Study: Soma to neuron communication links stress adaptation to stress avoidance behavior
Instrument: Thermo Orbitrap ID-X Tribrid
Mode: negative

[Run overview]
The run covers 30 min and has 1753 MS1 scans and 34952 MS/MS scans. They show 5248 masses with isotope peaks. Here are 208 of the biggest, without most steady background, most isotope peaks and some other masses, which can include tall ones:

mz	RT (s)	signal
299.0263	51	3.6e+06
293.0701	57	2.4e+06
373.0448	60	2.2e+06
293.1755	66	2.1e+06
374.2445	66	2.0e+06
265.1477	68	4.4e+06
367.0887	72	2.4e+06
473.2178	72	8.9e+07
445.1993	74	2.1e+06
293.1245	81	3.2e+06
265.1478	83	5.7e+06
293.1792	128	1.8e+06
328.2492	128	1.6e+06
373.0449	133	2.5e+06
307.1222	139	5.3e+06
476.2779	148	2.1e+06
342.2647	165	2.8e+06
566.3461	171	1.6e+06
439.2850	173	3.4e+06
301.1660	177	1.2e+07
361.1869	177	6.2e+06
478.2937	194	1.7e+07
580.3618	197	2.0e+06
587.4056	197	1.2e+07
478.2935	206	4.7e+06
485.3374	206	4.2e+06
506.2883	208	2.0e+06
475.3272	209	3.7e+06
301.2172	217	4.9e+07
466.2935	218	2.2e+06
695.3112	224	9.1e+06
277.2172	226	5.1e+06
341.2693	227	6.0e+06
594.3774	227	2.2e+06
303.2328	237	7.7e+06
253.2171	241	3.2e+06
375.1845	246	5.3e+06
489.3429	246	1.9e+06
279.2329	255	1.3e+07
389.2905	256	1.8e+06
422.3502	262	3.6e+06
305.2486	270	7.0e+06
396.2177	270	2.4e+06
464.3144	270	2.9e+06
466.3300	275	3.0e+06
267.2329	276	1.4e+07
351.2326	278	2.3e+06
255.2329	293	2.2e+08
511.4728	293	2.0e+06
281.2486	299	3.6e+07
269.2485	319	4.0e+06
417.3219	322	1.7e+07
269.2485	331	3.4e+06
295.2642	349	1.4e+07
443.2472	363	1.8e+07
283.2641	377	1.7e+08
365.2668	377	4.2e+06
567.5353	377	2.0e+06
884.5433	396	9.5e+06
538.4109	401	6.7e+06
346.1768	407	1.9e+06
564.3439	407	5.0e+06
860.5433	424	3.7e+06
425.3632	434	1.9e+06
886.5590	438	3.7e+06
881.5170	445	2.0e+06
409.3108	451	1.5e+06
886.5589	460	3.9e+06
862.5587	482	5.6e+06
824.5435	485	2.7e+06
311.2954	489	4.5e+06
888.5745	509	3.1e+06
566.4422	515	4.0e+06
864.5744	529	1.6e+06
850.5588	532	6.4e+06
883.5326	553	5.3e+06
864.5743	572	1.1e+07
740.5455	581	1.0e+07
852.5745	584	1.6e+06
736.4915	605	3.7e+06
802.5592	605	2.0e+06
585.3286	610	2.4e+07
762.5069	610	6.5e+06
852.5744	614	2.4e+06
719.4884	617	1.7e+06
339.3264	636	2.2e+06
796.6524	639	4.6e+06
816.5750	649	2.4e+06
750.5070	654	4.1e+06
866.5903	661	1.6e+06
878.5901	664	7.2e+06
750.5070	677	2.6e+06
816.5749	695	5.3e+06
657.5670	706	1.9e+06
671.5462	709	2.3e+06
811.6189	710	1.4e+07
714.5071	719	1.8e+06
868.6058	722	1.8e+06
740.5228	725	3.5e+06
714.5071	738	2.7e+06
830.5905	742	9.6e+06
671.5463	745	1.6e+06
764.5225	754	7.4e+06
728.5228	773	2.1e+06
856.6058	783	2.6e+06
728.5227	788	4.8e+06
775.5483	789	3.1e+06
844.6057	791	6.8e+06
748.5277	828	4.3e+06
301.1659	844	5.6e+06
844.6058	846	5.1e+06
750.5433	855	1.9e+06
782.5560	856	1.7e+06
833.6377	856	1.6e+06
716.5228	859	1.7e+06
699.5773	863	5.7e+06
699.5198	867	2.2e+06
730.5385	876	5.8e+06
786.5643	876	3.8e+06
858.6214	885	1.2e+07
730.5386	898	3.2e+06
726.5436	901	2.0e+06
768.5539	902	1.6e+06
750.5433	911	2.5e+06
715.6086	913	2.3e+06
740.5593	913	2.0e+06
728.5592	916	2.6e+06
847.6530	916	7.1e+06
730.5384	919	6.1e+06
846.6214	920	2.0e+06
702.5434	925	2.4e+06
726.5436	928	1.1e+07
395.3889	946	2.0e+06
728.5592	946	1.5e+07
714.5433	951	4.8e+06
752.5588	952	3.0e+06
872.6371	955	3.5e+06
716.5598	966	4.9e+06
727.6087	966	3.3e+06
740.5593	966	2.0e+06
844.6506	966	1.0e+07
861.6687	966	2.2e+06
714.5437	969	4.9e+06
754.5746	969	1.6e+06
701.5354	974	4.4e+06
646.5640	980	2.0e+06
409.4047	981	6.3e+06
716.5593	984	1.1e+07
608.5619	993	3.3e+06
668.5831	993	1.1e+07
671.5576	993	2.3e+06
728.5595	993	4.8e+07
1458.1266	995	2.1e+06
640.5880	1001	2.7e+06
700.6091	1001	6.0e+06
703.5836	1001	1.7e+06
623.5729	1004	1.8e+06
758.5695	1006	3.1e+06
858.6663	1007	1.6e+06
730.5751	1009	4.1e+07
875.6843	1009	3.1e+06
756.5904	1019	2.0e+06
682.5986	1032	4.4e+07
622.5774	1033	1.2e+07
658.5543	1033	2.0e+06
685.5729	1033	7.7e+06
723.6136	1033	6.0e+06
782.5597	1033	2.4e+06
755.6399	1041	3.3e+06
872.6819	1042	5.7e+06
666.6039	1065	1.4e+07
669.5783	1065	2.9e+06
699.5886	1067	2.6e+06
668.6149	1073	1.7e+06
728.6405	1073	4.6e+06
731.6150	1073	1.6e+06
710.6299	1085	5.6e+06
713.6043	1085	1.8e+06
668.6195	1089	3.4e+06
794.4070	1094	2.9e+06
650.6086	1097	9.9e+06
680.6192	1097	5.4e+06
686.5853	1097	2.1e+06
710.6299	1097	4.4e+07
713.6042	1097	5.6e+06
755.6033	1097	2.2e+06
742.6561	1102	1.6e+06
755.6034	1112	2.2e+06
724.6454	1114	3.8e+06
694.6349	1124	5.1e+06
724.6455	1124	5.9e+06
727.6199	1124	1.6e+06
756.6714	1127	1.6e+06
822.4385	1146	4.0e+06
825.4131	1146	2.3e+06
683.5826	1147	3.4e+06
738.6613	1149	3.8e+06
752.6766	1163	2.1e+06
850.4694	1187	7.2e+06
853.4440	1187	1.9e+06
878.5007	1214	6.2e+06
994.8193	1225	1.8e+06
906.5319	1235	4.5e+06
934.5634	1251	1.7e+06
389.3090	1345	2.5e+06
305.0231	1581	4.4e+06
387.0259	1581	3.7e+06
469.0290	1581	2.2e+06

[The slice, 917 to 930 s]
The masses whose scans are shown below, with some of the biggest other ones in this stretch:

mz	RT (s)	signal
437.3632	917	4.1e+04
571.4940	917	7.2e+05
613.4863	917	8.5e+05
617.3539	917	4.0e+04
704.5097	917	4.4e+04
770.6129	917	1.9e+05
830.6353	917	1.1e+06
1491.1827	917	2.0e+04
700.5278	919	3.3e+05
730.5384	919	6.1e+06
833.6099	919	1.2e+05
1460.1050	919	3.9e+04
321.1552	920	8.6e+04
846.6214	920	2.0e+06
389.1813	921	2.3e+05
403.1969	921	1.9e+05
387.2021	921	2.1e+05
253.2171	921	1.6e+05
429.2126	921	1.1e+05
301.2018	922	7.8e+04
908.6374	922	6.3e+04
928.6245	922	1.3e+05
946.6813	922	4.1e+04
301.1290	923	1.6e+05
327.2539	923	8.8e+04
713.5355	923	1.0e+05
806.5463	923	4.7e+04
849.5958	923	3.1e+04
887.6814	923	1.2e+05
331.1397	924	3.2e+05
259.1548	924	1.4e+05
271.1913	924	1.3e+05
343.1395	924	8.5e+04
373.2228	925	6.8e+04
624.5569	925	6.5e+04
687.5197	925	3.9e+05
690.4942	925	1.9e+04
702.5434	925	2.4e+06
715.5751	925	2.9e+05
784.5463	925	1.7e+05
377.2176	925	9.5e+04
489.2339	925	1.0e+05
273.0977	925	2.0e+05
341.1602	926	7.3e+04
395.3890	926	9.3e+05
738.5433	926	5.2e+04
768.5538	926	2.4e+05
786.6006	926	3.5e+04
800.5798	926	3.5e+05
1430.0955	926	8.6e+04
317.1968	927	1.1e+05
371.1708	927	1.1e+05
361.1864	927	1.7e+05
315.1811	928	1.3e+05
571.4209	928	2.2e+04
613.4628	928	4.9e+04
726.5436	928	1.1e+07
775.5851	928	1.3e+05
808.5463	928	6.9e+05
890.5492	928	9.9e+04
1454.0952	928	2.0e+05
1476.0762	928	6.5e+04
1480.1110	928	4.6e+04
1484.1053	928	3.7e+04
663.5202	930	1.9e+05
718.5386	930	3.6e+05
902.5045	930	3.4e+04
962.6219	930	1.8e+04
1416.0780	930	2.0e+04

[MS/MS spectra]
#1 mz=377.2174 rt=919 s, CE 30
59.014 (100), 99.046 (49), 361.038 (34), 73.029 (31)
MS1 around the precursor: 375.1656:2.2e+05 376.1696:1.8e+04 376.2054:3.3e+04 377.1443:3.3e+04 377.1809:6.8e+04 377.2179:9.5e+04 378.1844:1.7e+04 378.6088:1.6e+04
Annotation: The ion is C18H33O8-.
Fragment ions:
59.014: C2H3O2-
73.029: C3H5O2-
99.046: C5H7O2-

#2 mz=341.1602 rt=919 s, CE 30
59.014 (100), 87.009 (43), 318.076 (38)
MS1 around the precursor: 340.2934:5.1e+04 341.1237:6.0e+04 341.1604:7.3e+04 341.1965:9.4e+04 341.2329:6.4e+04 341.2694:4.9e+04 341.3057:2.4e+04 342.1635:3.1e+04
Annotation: The ion is C17H25O7-.
Fragment ions:
59.014: C2H3O2-
87.009: C3H3O3-

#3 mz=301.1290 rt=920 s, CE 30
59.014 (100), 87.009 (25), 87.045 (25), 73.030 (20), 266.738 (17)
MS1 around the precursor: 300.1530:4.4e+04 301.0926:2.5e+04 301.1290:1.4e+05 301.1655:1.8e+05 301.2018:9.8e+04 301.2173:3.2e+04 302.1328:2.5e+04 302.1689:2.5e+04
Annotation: The ion is C14H21O7-.
Fragment ions:
59.014: C2H3O2-
73.030: C3H5O2-
87.009: C3H3O3-
87.045: C4H7O2-

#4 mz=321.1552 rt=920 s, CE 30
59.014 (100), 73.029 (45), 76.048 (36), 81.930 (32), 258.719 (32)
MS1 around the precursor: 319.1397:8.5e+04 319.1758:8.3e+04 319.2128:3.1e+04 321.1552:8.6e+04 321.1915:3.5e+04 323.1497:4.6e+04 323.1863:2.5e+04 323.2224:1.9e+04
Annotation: The ion is C14H25O8-.
Fragment ions:
59.014: C2H3O2-
73.029: C3H5O2-

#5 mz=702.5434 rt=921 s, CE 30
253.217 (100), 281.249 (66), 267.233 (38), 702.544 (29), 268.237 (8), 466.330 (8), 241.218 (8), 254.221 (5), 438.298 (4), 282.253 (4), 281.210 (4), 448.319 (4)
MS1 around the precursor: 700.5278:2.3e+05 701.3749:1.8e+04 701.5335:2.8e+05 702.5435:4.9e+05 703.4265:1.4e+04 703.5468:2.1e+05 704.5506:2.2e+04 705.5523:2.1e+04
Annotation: [M-H]- of PC O-31:1, C39H78NO7P.
Fragment ions:
241.218: C15H29O2-
253.217: C16H29O2-
267.233: C17H31O2-
281.249: C18H33O2-
438.298: C21H45NO6P-
466.330: C23H49NO6P-
702.544: C39H77NO7P- precursor

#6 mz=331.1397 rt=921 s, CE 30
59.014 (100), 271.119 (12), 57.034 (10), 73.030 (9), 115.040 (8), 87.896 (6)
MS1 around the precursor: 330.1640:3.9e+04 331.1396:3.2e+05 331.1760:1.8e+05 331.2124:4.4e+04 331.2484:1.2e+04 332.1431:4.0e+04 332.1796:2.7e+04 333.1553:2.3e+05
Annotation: The ion is C15H23O8-.
Fragment ions:
57.034: C3H5O-
59.014: C2H3O2-
73.030: C3H5O2-
115.040: C5H7O3-
271.119: C13H19O6- (C2H4O2 lost)

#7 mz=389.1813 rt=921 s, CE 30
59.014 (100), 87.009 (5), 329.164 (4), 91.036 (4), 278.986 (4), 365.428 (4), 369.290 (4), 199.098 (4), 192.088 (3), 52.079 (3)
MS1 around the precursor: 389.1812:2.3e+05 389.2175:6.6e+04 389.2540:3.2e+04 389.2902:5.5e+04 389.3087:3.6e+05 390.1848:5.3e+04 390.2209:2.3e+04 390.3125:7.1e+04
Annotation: The ion is C18H29O9-.
Fragment ions:
59.014: C2H3O2-
87.009: C3H3O3-

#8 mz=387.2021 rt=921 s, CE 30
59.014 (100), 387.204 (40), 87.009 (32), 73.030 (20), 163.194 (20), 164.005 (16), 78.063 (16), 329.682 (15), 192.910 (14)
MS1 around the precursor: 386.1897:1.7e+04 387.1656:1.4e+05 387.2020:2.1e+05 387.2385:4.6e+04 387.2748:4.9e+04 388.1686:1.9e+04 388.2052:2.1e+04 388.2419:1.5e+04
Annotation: The ion is C19H31O8-.
Fragment ions:
59.014: C2H3O2-
73.030: C3H5O2-
87.009: C3H3O3-
387.204: C19H31O8- precursor

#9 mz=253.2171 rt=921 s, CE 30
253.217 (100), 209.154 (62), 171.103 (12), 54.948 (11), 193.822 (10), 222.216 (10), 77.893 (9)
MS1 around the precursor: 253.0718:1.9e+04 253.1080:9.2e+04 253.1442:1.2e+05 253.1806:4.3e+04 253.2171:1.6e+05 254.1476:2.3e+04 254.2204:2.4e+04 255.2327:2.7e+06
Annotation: The ion is C16H29O2-. May be an in-source fragment.
Fragment ions:
209.154: C13H21O2- (C3H8 lost)
253.217: C16H29O2- precursor

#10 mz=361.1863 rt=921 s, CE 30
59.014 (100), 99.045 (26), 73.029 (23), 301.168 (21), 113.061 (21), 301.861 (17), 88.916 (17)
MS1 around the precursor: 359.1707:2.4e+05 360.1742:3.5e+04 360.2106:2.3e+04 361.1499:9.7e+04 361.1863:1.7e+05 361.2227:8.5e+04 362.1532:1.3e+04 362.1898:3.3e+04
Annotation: The ion is C17H29O8-.
Fragment ions:
59.014: C2H3O2-
73.029: C3H5O2-
99.045: C5H7O2-
113.061: C6H9O2-

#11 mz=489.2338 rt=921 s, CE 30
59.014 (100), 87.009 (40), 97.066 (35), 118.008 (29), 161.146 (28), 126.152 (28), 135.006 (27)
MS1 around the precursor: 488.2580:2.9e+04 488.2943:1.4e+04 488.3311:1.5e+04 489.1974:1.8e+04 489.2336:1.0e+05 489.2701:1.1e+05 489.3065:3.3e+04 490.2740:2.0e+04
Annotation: The ion is C23H37O11-. Another ion of the same compound would help confirm this.
Fragment ions:
59.014: C2H3O2-
87.009: C3H3O3-
97.066: C6H9O-

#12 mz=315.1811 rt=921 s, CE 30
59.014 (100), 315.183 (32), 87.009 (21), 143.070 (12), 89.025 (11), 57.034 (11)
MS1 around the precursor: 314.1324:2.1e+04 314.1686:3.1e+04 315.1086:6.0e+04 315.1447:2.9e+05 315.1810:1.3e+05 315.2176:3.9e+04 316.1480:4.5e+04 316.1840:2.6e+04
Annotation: The ion is C16H27O6-.
Fragment ions:
57.034: C3H5O-
59.014: C2H3O2-
87.009: C3H3O3-
89.025: C3H5O3-
315.183: C16H27O6- precursor

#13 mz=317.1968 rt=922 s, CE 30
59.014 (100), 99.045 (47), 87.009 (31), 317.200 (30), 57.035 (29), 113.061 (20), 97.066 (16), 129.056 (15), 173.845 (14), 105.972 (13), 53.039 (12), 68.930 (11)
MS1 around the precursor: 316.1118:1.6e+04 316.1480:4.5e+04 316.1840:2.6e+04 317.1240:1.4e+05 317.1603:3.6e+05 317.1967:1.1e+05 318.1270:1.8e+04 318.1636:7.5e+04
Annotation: The ion is C16H29O6-.
Fragment ions:
53.039: C4H5-
57.035: C3H5O-
59.014: C2H3O2-
87.009: C3H3O3-
97.066: C6H9O-
99.045: C5H7O2-
113.061: C6H9O2-
129.056: C6H9O3-
317.200: C16H29O6- precursor

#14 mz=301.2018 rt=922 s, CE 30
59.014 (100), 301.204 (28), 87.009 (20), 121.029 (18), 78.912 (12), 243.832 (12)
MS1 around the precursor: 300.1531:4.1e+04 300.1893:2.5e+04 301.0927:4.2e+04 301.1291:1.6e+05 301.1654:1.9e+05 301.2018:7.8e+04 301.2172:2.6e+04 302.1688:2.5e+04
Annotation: The ion is C16H29O5-.
Fragment ions:
59.014: C2H3O2-
87.009: C3H3O3-
121.029: C7H5O2-
301.204: C16H29O5- precursor

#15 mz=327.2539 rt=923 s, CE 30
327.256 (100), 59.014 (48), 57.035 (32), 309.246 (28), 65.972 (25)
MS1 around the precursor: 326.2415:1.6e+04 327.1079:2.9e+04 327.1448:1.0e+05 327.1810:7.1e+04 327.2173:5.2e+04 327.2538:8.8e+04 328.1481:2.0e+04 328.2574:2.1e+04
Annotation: The ion is C19H35O4-.
Fragment ions:
57.035: C3H5O-
59.014: C2H3O2-
327.256: C19H35O4- precursor

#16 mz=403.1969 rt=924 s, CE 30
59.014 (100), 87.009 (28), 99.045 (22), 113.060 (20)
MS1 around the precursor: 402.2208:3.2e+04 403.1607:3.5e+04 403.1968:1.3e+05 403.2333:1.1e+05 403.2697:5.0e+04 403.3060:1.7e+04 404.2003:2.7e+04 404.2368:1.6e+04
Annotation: The ion is C19H31O9-.
Fragment ions:
59.014: C2H3O2-
87.009: C3H3O3-
99.045: C5H7O2-
113.060: C6H9O2-

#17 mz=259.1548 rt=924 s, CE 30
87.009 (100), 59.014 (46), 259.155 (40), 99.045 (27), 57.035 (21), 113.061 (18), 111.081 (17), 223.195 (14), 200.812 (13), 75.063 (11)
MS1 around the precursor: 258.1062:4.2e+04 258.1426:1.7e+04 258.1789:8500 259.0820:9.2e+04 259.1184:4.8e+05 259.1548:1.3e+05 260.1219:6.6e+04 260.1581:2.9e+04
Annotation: The ion is C13H23O5-.
Fragment ions:
57.035: C3H5O-
59.014: C2H3O2-
87.009: C3H3O3-
99.045: C5H7O2-
111.081: C7H11O-
113.061: C6H9O2-
259.155: C13H23O5- precursor

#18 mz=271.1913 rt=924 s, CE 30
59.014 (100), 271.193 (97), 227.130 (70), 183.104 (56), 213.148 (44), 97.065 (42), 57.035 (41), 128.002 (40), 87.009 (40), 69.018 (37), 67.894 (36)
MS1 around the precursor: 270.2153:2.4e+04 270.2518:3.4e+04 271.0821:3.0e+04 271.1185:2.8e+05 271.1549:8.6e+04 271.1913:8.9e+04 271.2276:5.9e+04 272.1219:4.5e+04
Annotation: The ion is C15H27O4-.
Fragment ions:
57.035: C3H5O-
59.014: C2H3O2-
87.009: C3H3O3-
97.065: C6H9O-
183.104: C10H15O3- (C5H12O lost)
227.130: C12H19O4- (C3H8 lost)
271.193: C15H27O4- precursor

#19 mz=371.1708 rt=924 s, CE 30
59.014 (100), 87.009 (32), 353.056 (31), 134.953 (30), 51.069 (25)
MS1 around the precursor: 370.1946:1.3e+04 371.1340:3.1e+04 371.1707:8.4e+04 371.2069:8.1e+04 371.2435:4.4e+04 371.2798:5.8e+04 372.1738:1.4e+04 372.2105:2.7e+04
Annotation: The ion is C18H27O8-.
Fragment ions:
59.014: C2H3O2-
87.009: C3H3O3-

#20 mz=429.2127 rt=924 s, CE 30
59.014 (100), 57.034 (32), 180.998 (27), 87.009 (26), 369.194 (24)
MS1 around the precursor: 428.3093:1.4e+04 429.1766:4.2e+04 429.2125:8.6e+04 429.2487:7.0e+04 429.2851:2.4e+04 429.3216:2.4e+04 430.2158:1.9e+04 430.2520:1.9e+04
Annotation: The ion is C21H33O9-.
Fragment ions:
57.034: C3H5O-
59.014: C2H3O2-
87.009: C3H3O3-
180.998: C4H5O8-

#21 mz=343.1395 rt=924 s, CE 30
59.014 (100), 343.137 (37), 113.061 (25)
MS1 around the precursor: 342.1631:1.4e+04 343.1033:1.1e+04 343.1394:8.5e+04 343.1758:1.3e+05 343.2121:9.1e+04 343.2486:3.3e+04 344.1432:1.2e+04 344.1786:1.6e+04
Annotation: The ion is C16H23O8-.
Fragment ions:
59.014: C2H3O2-
113.061: C6H9O2-
343.137: C16H23O8- precursor

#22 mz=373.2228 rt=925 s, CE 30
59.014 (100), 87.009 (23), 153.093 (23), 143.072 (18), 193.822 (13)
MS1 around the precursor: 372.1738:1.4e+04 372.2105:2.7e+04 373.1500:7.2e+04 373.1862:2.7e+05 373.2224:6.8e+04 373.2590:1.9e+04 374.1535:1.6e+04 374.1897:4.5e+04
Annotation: The ion is C19H33O7-.
Fragment ions:
59.014: C2H3O2-
87.009: C3H3O3-
143.072: C7H11O3-
153.093: C9H13O2-

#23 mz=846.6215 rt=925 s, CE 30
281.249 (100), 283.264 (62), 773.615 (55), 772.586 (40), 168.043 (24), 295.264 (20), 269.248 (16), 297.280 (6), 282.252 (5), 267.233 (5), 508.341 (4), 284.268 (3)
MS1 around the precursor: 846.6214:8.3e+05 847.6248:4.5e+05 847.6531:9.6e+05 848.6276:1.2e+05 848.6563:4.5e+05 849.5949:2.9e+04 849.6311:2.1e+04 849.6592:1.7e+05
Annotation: Fragments are those of a phosphatidylcholine. Mass fits PC 18:0_18:1, C44H86NO8P, as [M+CH3COO]-.
Fragment ions:
168.043: C4H11NO4P-
267.233: C17H31O2-
269.248: C17H33O2-
281.249: C18H33O2-
283.264: C18H35O2-
295.264: C19H35O2-
297.280: C19H37O2-
508.341: C25H51NO7P-
772.586: C43H83NO8P- (C3H6O2 lost)

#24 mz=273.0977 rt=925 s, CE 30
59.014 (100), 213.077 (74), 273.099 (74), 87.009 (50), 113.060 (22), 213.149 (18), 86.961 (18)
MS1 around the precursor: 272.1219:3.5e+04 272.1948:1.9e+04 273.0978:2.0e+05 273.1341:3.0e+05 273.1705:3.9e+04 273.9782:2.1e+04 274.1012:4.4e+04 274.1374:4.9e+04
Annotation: The ion is C12H17O7-.
Fragment ions:
59.014: C2H3O2-
87.009: C3H3O3-
113.060: C6H9O2-
213.077: C10H13O5- (C2H4O2 lost)
273.099: C12H17O7- precursor

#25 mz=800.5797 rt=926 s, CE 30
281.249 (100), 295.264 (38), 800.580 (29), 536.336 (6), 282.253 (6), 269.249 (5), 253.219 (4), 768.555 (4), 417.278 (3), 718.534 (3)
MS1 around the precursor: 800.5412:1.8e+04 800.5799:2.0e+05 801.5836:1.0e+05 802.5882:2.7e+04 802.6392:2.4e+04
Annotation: The ion is C44H83NO9P-. Class: Glycerophospholipids.
Fragment ions:
269.249: C17H33O2-
281.249: C18H33O2-
295.264: C19H35O2-
536.336: C26H51NO8P-
800.580: C44H83NO9P- precursor

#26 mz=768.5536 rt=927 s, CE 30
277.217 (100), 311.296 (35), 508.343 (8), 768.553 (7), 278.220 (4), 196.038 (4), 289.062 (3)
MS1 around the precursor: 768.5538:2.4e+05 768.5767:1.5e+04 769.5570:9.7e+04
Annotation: phosphatidylethanolamine; PE 18:3_20:0; C43H80NO8P; [M-H]-. Chain lengths come from the fragments; sn-positions and double-bond positions are open.
Fragment ions:
277.217: C18H29O2-
311.296: C20H39O2-
768.553: C43H79NO8P- precursor

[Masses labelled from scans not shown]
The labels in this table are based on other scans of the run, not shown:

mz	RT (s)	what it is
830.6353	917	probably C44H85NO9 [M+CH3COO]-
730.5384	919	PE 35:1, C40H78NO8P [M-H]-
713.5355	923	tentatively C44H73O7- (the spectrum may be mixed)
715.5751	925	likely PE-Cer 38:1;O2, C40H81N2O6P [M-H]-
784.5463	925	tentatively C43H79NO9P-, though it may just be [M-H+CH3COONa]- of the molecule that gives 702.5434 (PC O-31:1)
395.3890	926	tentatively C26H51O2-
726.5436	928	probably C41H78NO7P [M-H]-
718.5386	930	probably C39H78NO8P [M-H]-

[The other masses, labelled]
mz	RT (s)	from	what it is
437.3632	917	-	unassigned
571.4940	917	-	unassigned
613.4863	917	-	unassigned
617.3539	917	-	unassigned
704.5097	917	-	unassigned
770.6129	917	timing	probably [M-H]- of the molecule that gives 830.6353 (C44H85NO9)
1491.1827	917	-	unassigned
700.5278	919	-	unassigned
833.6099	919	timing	probably [M+NO3]- of the molecule that gives 830.6353 (C44H85NO9)
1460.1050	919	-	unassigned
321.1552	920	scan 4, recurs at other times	C14H25O8- (perhaps background, or a peak's tail)
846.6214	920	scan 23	PC 18:0_18:1, C44H86NO8P [M+CH3COO]-
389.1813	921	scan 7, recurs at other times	C18H29O9- (perhaps background, or a peak's tail)
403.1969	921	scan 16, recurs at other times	C19H31O9- (perhaps background, or a peak's tail)
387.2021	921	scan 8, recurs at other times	C19H31O8- (perhaps background, or a peak's tail)
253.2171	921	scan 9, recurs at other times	C16H29O2- (perhaps background, or a peak's tail)
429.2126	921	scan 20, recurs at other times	C21H33O9- (perhaps background, or a peak's tail)
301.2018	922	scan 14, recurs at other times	C16H29O5- (perhaps background, or a peak's tail)
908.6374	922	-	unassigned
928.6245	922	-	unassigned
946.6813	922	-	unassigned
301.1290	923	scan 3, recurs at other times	C14H21O7- (perhaps background, or a peak's tail)
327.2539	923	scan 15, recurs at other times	C19H35O4- (perhaps background, or a peak's tail)
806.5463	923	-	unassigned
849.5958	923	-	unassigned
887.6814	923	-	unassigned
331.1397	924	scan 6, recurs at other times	C15H23O8- (perhaps background, or a peak's tail)
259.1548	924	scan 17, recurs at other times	C13H23O5- (perhaps background, or a peak's tail)
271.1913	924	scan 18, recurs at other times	C15H27O4- (perhaps background, or a peak's tail)
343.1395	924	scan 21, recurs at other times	C16H23O8- (perhaps background, or a peak's tail)
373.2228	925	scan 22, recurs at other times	C19H33O7- (perhaps background, or a peak's tail)
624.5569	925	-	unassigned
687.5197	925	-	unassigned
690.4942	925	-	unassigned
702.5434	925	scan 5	PC O-31:1, C39H78NO7P [M-H]-
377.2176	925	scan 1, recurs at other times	C18H33O8- (perhaps background, or a peak's tail)
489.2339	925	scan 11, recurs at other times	probably C23H37O11- (perhaps background, or a peak's tail)
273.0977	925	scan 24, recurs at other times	C12H17O7- (perhaps background, or a peak's tail)
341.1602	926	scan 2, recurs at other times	C17H25O7- (perhaps background, or a peak's tail)
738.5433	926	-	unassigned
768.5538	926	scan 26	PE 18:3_20:0, C43H80NO8P [M-H]-
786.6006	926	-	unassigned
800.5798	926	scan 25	C44H83NO9P-
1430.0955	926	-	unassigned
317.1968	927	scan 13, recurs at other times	C16H29O6- (perhaps background, or a peak's tail)
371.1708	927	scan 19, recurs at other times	C18H27O8- (perhaps background, or a peak's tail)
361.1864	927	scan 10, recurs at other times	C17H29O8- (perhaps background, or a peak's tail)
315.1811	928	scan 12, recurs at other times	C16H27O6- (perhaps background, or a peak's tail)
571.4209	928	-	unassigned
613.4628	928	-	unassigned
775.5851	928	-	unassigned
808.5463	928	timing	probably [M-H+CH3COONa]- of the molecule that gives 726.5436 (C41H78NO7P)
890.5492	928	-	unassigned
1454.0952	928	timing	probably [2M-H]- of the molecule that gives 726.5436 (C41H78NO7P)
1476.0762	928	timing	probably [2M+Na-2H]- of the molecule that gives 726.5436 (C41H78NO7P)
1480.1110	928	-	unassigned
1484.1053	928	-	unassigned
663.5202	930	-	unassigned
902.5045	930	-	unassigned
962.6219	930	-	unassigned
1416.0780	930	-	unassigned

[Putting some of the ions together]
- At 917 s, 3 masses probably come from one molecule, C44H85NO9: 830.6353 [M+CH3COO]-, 770.6129 [M-H]- and 833.6099 [M+NO3]-.
- At 928 s, 4 masses probably come from one molecule, C41H78NO7P: 726.5436 [M-H]-, 808.5463 [M-H+CH3COONa]-, 1454.0952 [2M-H]- and 1476.0762 [2M+Na-2H]-.